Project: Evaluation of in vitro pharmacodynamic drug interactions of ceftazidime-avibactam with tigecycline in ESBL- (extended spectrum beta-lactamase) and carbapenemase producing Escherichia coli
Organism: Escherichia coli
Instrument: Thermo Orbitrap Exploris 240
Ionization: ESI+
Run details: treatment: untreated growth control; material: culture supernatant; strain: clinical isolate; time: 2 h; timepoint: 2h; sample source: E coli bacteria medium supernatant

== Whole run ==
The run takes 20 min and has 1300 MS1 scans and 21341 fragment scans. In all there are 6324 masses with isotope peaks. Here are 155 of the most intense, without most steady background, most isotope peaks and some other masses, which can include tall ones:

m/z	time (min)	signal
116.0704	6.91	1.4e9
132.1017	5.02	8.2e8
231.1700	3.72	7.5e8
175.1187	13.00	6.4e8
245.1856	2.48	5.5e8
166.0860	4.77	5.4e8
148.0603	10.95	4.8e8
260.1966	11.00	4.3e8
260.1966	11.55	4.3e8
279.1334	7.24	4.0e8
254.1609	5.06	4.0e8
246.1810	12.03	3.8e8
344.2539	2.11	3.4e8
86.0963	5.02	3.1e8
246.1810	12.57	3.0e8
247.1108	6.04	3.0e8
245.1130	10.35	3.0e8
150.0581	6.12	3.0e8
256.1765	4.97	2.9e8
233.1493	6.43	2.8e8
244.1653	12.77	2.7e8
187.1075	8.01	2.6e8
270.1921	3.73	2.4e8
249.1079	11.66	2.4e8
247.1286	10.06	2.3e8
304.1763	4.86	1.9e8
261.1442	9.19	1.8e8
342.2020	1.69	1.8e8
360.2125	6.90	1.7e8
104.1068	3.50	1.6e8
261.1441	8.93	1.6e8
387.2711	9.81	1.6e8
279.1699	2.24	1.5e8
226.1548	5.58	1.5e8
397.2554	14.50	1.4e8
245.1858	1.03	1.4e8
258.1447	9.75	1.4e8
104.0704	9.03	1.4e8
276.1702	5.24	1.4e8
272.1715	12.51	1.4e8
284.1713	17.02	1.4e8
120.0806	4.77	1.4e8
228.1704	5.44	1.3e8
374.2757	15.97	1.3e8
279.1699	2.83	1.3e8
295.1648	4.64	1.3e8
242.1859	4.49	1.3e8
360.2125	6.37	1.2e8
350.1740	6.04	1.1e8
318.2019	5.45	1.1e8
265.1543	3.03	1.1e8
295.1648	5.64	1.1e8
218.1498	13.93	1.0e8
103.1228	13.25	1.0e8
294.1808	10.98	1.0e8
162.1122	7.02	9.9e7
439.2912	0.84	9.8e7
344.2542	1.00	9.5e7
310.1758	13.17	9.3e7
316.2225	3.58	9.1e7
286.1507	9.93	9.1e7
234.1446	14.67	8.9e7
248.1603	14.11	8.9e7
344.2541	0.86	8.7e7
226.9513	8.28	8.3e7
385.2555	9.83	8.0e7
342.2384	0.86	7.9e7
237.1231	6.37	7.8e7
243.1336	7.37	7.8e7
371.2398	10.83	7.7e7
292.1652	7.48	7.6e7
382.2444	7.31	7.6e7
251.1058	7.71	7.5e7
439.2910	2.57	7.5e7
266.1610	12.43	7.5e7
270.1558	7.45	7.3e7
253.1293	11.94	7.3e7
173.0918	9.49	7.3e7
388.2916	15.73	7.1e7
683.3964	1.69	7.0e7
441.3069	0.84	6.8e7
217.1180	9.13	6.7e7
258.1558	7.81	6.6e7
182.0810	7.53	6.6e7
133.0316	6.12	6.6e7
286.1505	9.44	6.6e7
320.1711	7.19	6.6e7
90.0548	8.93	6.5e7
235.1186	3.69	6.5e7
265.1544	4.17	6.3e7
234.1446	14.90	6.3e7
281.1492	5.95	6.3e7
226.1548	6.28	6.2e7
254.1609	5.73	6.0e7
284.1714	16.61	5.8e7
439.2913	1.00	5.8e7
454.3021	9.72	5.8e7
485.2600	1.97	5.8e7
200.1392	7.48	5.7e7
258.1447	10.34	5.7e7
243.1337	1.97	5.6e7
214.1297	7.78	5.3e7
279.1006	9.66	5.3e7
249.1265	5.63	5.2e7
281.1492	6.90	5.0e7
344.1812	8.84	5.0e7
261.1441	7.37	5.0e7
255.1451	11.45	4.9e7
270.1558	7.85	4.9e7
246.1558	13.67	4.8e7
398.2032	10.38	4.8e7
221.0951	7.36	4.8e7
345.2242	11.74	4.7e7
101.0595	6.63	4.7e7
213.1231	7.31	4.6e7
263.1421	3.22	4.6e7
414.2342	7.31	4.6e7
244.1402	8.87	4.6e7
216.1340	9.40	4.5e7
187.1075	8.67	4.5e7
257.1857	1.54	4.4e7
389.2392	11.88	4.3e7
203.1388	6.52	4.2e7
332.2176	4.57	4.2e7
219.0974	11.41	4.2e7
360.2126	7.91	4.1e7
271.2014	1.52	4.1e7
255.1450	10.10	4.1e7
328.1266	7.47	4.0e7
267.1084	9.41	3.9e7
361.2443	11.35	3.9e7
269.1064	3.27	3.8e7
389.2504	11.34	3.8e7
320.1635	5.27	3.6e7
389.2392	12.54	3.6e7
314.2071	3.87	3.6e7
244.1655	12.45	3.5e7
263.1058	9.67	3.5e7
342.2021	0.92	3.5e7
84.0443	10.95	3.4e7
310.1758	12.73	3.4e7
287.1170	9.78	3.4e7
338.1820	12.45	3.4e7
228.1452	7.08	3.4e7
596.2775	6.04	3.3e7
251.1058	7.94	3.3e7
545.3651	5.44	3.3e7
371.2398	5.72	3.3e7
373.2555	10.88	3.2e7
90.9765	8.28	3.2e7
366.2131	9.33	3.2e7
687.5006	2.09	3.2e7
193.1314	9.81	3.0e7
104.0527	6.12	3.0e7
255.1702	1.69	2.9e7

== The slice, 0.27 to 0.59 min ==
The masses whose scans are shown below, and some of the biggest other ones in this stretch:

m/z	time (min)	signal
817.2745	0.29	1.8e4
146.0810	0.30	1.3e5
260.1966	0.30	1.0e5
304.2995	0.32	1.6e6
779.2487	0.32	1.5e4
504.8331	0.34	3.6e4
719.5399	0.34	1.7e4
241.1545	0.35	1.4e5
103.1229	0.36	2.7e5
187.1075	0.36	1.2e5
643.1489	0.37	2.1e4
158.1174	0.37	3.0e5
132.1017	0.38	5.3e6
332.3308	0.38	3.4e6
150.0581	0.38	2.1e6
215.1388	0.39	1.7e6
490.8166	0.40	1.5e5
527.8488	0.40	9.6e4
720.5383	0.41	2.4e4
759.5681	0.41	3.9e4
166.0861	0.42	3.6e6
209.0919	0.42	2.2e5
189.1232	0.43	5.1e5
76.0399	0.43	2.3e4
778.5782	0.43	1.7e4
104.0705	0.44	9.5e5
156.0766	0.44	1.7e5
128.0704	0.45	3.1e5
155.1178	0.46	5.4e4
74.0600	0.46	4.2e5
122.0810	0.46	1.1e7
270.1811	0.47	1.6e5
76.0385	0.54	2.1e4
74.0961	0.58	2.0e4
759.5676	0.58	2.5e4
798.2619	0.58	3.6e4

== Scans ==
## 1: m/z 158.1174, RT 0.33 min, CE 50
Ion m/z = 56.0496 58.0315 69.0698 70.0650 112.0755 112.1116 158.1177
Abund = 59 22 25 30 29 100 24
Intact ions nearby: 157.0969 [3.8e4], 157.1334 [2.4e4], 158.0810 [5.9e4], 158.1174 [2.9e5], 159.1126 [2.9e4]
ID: Ion C8H16NO2+, likely [M+H]+ of C8H15NO2; structure open.
Possible structures for C8H15NO2 [M+H]+ (probability): 15% 2-(ethenylamino)-4-methylpentanoic acid, C=CNC(CC(C)C)C(=O)O; 9% 2-methyl-4-(2-methylpropyl)-1,3-oxazolidin-5-one, CC(C)CC1NC(C)OC1=O; 6% 2-(pentylideneamino)propanoic acid, CCCCC=NC(C)C(=O)O; 5% C=CNC(C(=O)O)C(C)CC (in silico); 65% other
Fragment ions: 56.0496 C3H6N+; 69.0698 C5H9+ loss of C3H7NO2; 70.0650 C4H8N+ loss of C4H8O2; 112.0755 C6H10NO+ loss of C2H6O; 112.1116 C7H14N+ loss of CH2O2; 158.1177 C8H16NO2+ precursor

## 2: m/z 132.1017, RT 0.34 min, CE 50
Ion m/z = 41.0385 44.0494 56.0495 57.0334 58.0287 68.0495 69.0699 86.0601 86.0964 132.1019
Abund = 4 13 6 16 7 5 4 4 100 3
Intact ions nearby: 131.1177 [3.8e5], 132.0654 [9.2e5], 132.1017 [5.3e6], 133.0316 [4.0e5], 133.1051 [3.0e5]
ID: C6H13NO2, [M+H]+: Leucine or an isomer (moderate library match). CC(C)CC(N)C(=O)O Ambiguous: Norleucine (CCCCC(N)C(=O)O) fits too.
Fragment ions: 41.0385 C3H5+ loss of C3H9NO2; 44.0494 C2H6N+ loss of C4H8O2; 69.0699 C5H9+ loss of CH5NO2; 86.0964 C5H12N+ loss of CH2O2; 132.1019 C6H14NO2+ precursor

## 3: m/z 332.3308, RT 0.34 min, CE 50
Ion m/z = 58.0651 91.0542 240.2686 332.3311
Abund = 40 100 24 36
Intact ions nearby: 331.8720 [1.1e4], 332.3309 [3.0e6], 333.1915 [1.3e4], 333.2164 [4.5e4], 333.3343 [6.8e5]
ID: [M]+ of C23H42N: Benzyl-dimethyl-tetradecylammonium, CCCCCCCCCCCCCC[N+](C)(C)Cc1ccccc1, or an isomer much like it. Class: Benzene and substituted derivatives.
Fragment ions: 58.0651 C3H8N+; 91.0542 C7H7+; 240.2686 C16H34N+ loss of C7H8; 332.3311 C23H42N+ precursor

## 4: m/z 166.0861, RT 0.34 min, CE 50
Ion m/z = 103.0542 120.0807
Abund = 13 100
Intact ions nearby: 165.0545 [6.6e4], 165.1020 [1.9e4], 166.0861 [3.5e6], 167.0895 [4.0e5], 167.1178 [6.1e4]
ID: C9H11NO2, seen as [M+H]+. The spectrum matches Phenylalanine, NC(Cc1ccccc1)C(=O)O (MSI level 2).
Fragment ions: 103.0542 C8H7+ loss of CH5NO2; 120.0807 C8H10N+ loss of CH2O2

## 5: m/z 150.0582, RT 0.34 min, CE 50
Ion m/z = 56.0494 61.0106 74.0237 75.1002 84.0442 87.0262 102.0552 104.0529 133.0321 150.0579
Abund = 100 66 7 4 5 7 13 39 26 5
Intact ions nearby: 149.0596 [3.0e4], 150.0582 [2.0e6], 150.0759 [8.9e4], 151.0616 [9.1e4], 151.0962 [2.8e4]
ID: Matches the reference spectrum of Methionine. Formula C5H11NO2S, ion [M+H]+, structure CSCCC(N)C(=O)O.
Fragment ions: 56.0494 C3H6N+ loss of C2H6O2S; 61.0106 C2H5S+ loss of C3H7NO2; 74.0237 C2H4NO2+ loss of C3H8S; 84.0442 C4H6NO+; 87.0262 C4H7S+ loss of CH5NO2; 102.0552 C4H8NO2+ loss of CH4S; 104.0529 C4H10NS+ loss of CH2O2; 133.0321 C5H9O2S+ loss of NH3; 150.0579 C5H12NO2S+ precursor

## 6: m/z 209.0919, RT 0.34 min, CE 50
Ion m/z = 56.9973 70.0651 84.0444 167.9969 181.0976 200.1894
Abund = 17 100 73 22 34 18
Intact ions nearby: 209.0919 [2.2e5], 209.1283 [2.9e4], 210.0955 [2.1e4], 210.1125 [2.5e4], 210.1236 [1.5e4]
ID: Composition C10H13N2O3+; not identified further.
Possible structures (probability): 21% 1,7-diazatricyclo[7.3.0.03,7]dodecane-2,6,8-trione, O=C1C2CCC(=O)N2C(=O)C2CCCN12 as [M+H]+; 10% Cyclo(Pro-Glu), O=C(O)CCC1NC(=O)C2CCCN2C1=O as [M+H-H2O]+; 6% PyroGlu-Pro, O=C1CCC(C(=O)N2CCCC2C(=O)O)N1 as [M+H-H2O]+; 63% other
Fragment ions: 56.9973 C2HO2+; 70.0651 C4H8N+; 84.0444 C4H6NO+; 181.0976 C9H13N2O2+ loss of CO

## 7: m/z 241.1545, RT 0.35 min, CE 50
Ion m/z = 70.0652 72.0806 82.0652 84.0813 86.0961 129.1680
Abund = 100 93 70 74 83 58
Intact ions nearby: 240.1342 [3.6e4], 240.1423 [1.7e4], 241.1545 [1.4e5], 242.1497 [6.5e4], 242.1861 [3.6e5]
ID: Composition C12H21N2O3+; not identified further.
Fragment ions: 70.0652 C4H8N+; 72.0806 C4H10N+; 82.0652 C5H8N+; 84.0813 C5H10N+; 86.0961 C5H12N+

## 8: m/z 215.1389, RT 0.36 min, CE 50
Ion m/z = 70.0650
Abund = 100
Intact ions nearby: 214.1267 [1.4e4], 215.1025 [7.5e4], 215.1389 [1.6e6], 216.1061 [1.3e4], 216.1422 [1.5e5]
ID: Ion C10H19N2O3+, likely [M+H]+ of C10H18N2O3; structure open.
Fragment ions: 70.0650 C4H8N+

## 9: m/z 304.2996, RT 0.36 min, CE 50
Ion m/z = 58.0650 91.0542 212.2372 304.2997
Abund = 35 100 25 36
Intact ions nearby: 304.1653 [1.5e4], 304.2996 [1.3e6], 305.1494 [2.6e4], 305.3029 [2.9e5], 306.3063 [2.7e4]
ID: Composition C21H38N+; not identified further.
Fragment ions: 58.0650 C3H8N+; 91.0542 C7H7+; 212.2372 C14H30N+ loss of C7H8; 304.2997 C21H38N+ precursor

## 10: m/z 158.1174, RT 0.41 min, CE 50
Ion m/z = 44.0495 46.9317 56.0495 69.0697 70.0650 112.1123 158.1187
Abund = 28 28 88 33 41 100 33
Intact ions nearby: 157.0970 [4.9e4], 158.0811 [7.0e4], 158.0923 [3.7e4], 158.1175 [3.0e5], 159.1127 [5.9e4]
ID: Ion C8H16NO2+, likely [M+H]+ of C8H15NO2; structure open. Class: Carboxylic acids and derivatives.
Possible structures for C8H15NO2 [M+H]+ (probability): 15% 2-(ethenylamino)-4-methylpentanoic acid, C=CNC(CC(C)C)C(=O)O; 9% 2-methyl-4-(2-methylpropyl)-1,3-oxazolidin-5-one, CC(C)CC1NC(C)OC1=O; 6% 2-(pentylideneamino)propanoic acid, CCCCC=NC(C)C(=O)O; 5% C=CNC(C(=O)O)C(C)CC (in silico); 65% other
Fragment ions: 44.0495 C2H6N+; 56.0495 C3H6N+; 69.0697 C5H9+ loss of C3H7NO2; 70.0650 C4H8N+ loss of C4H8O2; 112.1123 C7H14N+ loss of CH2O2; 158.1187 C8H16NO2+ precursor

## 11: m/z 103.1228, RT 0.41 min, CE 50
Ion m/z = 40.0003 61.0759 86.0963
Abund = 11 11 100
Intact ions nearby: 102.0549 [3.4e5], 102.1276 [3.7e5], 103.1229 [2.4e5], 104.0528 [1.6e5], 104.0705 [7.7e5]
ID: Ion C5H15N2+, likely [M+H]+ of C5H14N2; structure open. Class: Organonitrogen compounds.
Possible structures for C5H14N2 [M+H]+ (probability): 15% N-Isopropylethylenediamine, CC(C)NCCN; 11% Cadaverine, NCCCCCN; 7% Dimethylaminopropylamine, CN(C)CCCN; 5% N'-methyl-N'-propan-2-ylmethanediamine, CC(C)N(C)CN; 62% other
Fragment ions: 61.0759 C2H9N2+ loss of C3H6; 86.0963 C5H12N+ loss of NH3

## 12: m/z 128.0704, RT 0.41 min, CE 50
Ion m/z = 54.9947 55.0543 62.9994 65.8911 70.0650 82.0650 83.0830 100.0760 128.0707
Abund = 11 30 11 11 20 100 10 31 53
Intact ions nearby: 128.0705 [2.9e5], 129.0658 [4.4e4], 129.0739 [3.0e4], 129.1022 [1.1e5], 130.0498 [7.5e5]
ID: Composition C6H10NO2+; not identified further.
Possible structures (probability): 31% O=C(O)C1=NCCCC1 as [M+H]+; 7% Isoguvacine, O=C(O)C1=CCNCC1 as [M+H]+; 4% O=C(O)C1CCC(O)CN1 as [M+H-H2O]+; 4% 4-Methylene-proline, C=C1CNC(C(=O)O)C1 as [M+H]+; 54% other
Fragment ions: 55.0543 C4H7+ loss of C2H3NO2; 70.0650 C4H8N+ loss of C2H2O2; 82.0650 C5H8N+ loss of CH2O2; 100.0760 C5H10NO+ loss of CO; 128.0707 C6H10NO2+ precursor

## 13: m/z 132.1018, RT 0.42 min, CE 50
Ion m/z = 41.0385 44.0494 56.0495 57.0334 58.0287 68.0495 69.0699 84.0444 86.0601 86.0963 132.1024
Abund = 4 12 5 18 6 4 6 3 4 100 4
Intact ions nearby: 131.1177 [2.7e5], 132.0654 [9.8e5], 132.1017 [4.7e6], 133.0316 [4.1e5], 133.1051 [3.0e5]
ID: Formula C6H13NO2, ion [M+H]+. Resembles Leucine (CC(C)CC(N)C(=O)O) but not peak for peak; possibly an isomer. The isomer Norleucine (CCCCC(N)C(=O)O) fits about as well.
Fragment ions: 41.0385 C3H5+ loss of C3H9NO2; 44.0494 C2H6N+ loss of C4H8O2; 69.0699 C5H9+ loss of CH5NO2; 86.0963 C5H12N+ loss of CH2O2; 132.1024 C6H14NO2+ precursor

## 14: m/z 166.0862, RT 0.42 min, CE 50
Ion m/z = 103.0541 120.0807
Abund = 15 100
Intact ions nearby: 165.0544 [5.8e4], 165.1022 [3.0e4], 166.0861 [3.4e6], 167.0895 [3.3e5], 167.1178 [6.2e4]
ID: Phenylalanine, C9H11NO2, [M+H]+, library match (level 2). SMILES c1ccc(CC(N)C(=O)O)cc1.
Fragment ions: 103.0541 C8H7+ loss of CH5NO2; 120.0807 C8H10N+ loss of CH2O2

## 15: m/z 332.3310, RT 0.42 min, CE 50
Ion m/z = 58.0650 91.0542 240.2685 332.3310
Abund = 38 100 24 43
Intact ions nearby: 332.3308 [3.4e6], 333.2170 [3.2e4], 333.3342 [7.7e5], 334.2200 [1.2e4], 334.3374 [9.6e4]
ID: [M]+ of C23H42N: Benzyl-dimethyl-tetradecylammonium, CCCCCCCCCCCCCC[N+](C)(C)Cc1ccccc1, or an isomer much like it.
Fragment ions: 58.0650 C3H8N+; 91.0542 C7H7+; 240.2685 C16H34N+ loss of C7H8; 332.3310 C23H42N+ precursor

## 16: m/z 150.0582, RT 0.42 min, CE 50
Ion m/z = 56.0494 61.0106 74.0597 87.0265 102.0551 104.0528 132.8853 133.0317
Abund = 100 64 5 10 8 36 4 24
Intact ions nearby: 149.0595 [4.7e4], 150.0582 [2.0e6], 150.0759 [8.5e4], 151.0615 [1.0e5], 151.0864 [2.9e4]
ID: [M+H]+, C5H11NO2S, CSCCC(N)C(=O)O, Methionine [level 2].
Fragment ions: 56.0494 C3H6N+ loss of C2H6O2S; 61.0106 C2H5S+ loss of C3H7NO2; 74.0597 C3H8NO+ loss of C2H4OS; 87.0265 C4H7S+ loss of CH5NO2; 102.0551 C4H8NO2+ loss of CH4S; 104.0528 C4H10NS+ loss of CH2O2; 133.0317 C5H9O2S+ loss of NH3

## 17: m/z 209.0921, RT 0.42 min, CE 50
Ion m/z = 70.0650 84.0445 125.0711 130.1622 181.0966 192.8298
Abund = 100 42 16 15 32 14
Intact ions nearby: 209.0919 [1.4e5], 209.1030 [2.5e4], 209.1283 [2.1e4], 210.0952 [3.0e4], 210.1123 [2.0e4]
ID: Composition C10H13N2O3+; not identified further.
Possible structures (probability): 21% 1,7-diazatricyclo[7.3.0.03,7]dodecane-2,6,8-trione, O=C1C2CCC(=O)N2C(=O)C2CCCN12 as [M+H]+; 10% Cyclo(Pro-Glu), O=C(O)CCC1NC(=O)C2CCCN2C1=O as [M+H-H2O]+; 6% PyroGlu-Pro, O=C1CCC(C(=O)N2CCCC2C(=O)O)N1 as [M+H-H2O]+; 63% other
Fragment ions: 70.0650 C4H8N+; 84.0445 C4H6NO+; 125.0711 C6H9N2O+ loss of C4H4O2; 181.0966 C9H13N2O2+ loss of CO

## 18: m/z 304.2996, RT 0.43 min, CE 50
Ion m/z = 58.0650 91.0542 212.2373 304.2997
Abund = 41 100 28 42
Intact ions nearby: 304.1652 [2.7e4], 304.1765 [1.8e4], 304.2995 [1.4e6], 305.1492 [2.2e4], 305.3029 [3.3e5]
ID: Composition C21H38N+; not identified further.
Fragment ions: 58.0650 C3H8N+; 91.0542 C7H7+; 212.2373 C14H30N+ loss of C7H8; 304.2997 C21H38N+ precursor

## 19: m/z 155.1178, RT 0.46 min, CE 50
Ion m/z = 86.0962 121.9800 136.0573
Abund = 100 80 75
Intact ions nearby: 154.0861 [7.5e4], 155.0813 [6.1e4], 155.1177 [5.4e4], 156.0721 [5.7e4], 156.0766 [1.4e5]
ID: Ion C8H15N2O+, likely [M+H]+ of C8H14N2O; structure open. The spectrum may be mixed.

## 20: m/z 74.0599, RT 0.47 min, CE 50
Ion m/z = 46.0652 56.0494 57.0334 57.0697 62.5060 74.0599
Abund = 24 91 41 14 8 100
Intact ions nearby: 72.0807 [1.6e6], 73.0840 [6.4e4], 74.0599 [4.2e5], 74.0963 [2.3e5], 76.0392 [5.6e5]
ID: Ion C3H8NO+, likely [M+H]+ of C3H7NO; structure open.
Possible structures for C3H7NO [M+H]+ (probability): 39% Aminoacetone, CC(=O)CN; 9% Propanamide, CCC(N)=O; 3% 2-aminoprop-2-en-1-ol, C=C(N)CO; 49% other
Fragment ions: 46.0652 C2H8N+ loss of CO; 56.0494 C3H6N+ loss of H2O; 57.0334 C3H5O+ loss of NH3; 74.0599 C3H8NO+ precursor

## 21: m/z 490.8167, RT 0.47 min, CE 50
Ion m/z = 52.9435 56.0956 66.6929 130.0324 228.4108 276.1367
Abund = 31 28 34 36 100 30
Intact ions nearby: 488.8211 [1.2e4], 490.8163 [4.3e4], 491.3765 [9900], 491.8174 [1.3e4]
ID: Likely inorganic or metal-containing ion. This scan alone may not settle the call.

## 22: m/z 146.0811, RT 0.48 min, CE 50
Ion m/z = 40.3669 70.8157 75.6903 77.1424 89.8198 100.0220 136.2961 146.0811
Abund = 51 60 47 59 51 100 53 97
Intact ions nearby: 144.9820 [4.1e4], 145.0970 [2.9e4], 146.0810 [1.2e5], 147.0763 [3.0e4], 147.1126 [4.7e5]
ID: Composition C6H12NO3+; not identified further. This scan alone may not settle the call. Some main peaks are unassigned, so the spectrum may be mixed.

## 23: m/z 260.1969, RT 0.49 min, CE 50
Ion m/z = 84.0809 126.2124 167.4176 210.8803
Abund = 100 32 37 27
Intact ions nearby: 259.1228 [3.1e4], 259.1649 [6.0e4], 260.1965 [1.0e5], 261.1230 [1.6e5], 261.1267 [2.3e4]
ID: Ion C12H26N3O3+, likely [M+H]+ of C12H25N3O3; structure open. This scan alone may not settle the call.
Fragment ions: 84.0809 C5H10N+

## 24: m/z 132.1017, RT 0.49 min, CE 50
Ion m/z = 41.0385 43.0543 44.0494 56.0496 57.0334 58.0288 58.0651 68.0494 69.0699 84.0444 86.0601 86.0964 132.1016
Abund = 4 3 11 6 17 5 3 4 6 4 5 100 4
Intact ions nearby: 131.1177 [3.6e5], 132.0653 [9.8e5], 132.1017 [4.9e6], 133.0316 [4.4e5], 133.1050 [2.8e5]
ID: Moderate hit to Leucine, CC(C)CC(N)C(=O)O; C6H13NO2 as [M+H]+. The formula is firmer than the structure. Alternative with the same formula: Norleucine (CCCCC(N)C(=O)O).
Fragment ions: 41.0385 C3H5+ loss of C3H9NO2; 43.0543 C3H7+ loss of C3H7NO2; 44.0494 C2H6N+ loss of C4H8O2; 69.0699 C5H9+ loss of CH5NO2; 86.0964 C5H12N+ loss of CH2O2; 132.1016 C6H14NO2+ precursor

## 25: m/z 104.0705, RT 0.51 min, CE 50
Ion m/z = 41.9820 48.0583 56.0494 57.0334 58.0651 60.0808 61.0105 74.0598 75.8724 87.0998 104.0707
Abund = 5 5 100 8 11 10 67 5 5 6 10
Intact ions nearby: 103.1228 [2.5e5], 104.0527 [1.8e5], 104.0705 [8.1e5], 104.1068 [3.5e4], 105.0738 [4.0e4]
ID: Ion C4H10NO2+, likely [M+H]+ of C4H9NO2; structure open.
Possible structures for C4H9NO2 [M+H]+ (probability): 11% (3-aminooxetan-3-yl)methanol, NC1(CO)COC1; 89% other
Fragment ions: 56.0494 C3H6N+ loss of CH4O2; 57.0334 C3H5O+ loss of CH5NO; 58.0651 C3H8N+ loss of CH2O2; 60.0808 C3H10N+ loss of CO2; 74.0598 C3H8NO+ loss of CH2O; 104.0707 C4H10NO2+ precursor

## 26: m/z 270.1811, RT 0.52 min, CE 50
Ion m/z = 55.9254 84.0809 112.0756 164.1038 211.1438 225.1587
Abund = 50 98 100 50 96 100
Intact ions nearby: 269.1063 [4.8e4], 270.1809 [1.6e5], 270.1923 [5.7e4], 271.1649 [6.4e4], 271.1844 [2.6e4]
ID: Composition C13H24N3O3+; not identified further. This scan alone may not settle the call.
Fragment ions: 84.0809 C5H10N+; 112.0756 C6H10NO+; 164.1038 C5H14N3O3+; 211.1438 C11H19N2O2+ loss of C2H5NO; 225.1587 C12H21N2O2+ loss of CH3NO

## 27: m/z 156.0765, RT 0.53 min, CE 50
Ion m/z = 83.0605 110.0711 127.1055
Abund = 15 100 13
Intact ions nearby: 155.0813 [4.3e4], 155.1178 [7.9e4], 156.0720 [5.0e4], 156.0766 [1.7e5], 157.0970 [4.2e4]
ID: Ion C6H10N3O2+, likely [M+H]+ of C6H9N3O2; structure open.
Possible structures for C6H9N3O2 [M+H]+ (probability): 34% histidine, NC(Cc1c[nH]cn1)C(=O)O; 66% other
Fragment ions: 83.0605 C4H7N2+ loss of C2H3NO2; 110.0711 C5H8N3+ loss of CH2O2

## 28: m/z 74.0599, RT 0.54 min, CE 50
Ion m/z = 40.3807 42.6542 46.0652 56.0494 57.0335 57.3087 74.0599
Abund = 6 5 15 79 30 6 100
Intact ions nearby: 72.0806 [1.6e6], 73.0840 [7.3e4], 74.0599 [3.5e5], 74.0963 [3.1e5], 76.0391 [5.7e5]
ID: Ion C3H8NO+, likely [M+H]+ of C3H7NO; structure open. The spectrum may be mixed.
Possible structures for C3H7NO [M+H]+ (probability): 39% Aminoacetone, CC(=O)CN; 9% Propanamide, CCC(N)=O; 3% 2-aminoprop-2-en-1-ol, C=C(N)CO; 49% other
Fragment ions: 46.0652 C2H8N+ loss of CO; 56.0494 C3H6N+ loss of H2O; 57.0335 C3H5O+ loss of NH3; 74.0599 C3H8NO+ precursor

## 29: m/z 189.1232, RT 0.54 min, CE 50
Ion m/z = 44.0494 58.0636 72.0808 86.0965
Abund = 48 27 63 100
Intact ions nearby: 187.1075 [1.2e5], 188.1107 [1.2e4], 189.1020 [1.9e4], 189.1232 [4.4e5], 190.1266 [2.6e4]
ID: Composition C8H17N2O3+; not identified further. Class: Carboxylic acids and derivatives.
Fragment ions: 44.0494 C2H6N+; 72.0808 C4H10N+; 86.0965 C5H12N+

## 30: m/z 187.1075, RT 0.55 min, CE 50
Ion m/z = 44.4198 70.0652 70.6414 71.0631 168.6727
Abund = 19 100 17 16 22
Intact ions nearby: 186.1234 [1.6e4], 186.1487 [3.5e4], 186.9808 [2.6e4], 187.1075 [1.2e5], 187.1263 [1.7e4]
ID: Ion C8H15N2O3+, likely [M+H]+ of C8H14N2O3; structure open. This scan alone may not settle the call.
Possible structures for C8H14N2O3 [M+H]+ (probability): 14% Alanyl-proline, CC(N)C(=O)N1CCCC1C(=O)O; 5% H-pro-ala-oh, CC(NC(=O)C1CCCN1)C(=O)O; 81% other
Fragment ions: 70.0652 C4H8N+

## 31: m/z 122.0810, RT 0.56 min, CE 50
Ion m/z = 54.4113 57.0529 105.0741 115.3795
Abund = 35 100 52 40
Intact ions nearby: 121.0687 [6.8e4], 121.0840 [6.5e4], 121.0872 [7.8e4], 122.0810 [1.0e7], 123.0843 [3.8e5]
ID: Tentative composition C4H12NO3+. Some main peaks are unassigned, so the spectrum may be mixed.

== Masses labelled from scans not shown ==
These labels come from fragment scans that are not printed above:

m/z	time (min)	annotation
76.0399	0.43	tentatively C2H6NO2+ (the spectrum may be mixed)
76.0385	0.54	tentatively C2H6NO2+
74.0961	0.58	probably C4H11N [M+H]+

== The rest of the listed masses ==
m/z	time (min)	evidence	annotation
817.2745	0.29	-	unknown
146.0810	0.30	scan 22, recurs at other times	probably C6H12NO3+ (the spectrum may be mixed) (perhaps background, or a peak's tail)
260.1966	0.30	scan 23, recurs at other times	probably C12H25N3O3 [M+H]+ (perhaps background, or a peak's tail)
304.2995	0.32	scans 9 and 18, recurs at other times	C21H38N+ (perhaps background, or a peak's tail)
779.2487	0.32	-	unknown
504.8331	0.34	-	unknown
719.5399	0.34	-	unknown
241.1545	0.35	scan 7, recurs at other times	C12H21N2O3+ (perhaps background, or a peak's tail)
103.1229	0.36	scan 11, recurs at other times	probably C5H14N2 [M+H]+ (perhaps background, or a peak's tail)
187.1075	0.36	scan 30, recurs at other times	probably C8H14N2O3 [M+H]+ (perhaps background, or a peak's tail)
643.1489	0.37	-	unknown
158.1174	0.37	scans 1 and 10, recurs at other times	probably C8H15NO2 [M+H]+ (perhaps background, or a peak's tail)
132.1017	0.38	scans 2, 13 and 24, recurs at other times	tentatively Leucine or an isomer, C6H13NO2 [M+H]+ (perhaps background, or a peak's tail)
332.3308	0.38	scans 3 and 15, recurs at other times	Benzyl-dimethyl-tetradecylammonium or an isomer, C23H42N [M]+, usually a lab contaminant (perhaps background, or a peak's tail)
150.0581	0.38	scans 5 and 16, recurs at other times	putatively Methionine, C5H11NO2S [M+H]+ (perhaps background, or a peak's tail)
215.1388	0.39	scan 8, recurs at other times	probably C10H18N2O3 [M+H]+ (perhaps background, or a peak's tail)
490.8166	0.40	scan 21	probably an inorganic or metal-containing ion
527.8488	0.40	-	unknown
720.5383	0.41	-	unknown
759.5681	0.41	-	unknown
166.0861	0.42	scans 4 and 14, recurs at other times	putatively Phenylalanine, C9H11NO2 [M+H]+ (perhaps background, or a peak's tail)
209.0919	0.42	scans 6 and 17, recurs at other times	C10H13N2O3+ (perhaps background, or a peak's tail)
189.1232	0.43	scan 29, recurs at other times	C8H17N2O3+ (perhaps background, or a peak's tail)
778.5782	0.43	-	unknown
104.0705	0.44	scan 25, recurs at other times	probably C4H9NO2 [M+H]+ (perhaps background, or a peak's tail)
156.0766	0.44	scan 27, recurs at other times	probably C6H9N3O2 [M+H]+ (perhaps background, or a peak's tail)
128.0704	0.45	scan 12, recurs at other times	C6H10NO2+ (perhaps background, or a peak's tail)
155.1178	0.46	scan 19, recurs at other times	probably C8H14N2O [M+H]+ (the spectrum may be mixed) (perhaps background, or a peak's tail)
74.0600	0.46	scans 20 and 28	probably C3H7NO [M+H]+
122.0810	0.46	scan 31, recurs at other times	tentatively C4H12NO3+ (the spectrum may be mixed) (perhaps background, or a peak's tail)
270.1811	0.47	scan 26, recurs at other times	probably C13H24N3O3+ (perhaps background, or a peak's tail)
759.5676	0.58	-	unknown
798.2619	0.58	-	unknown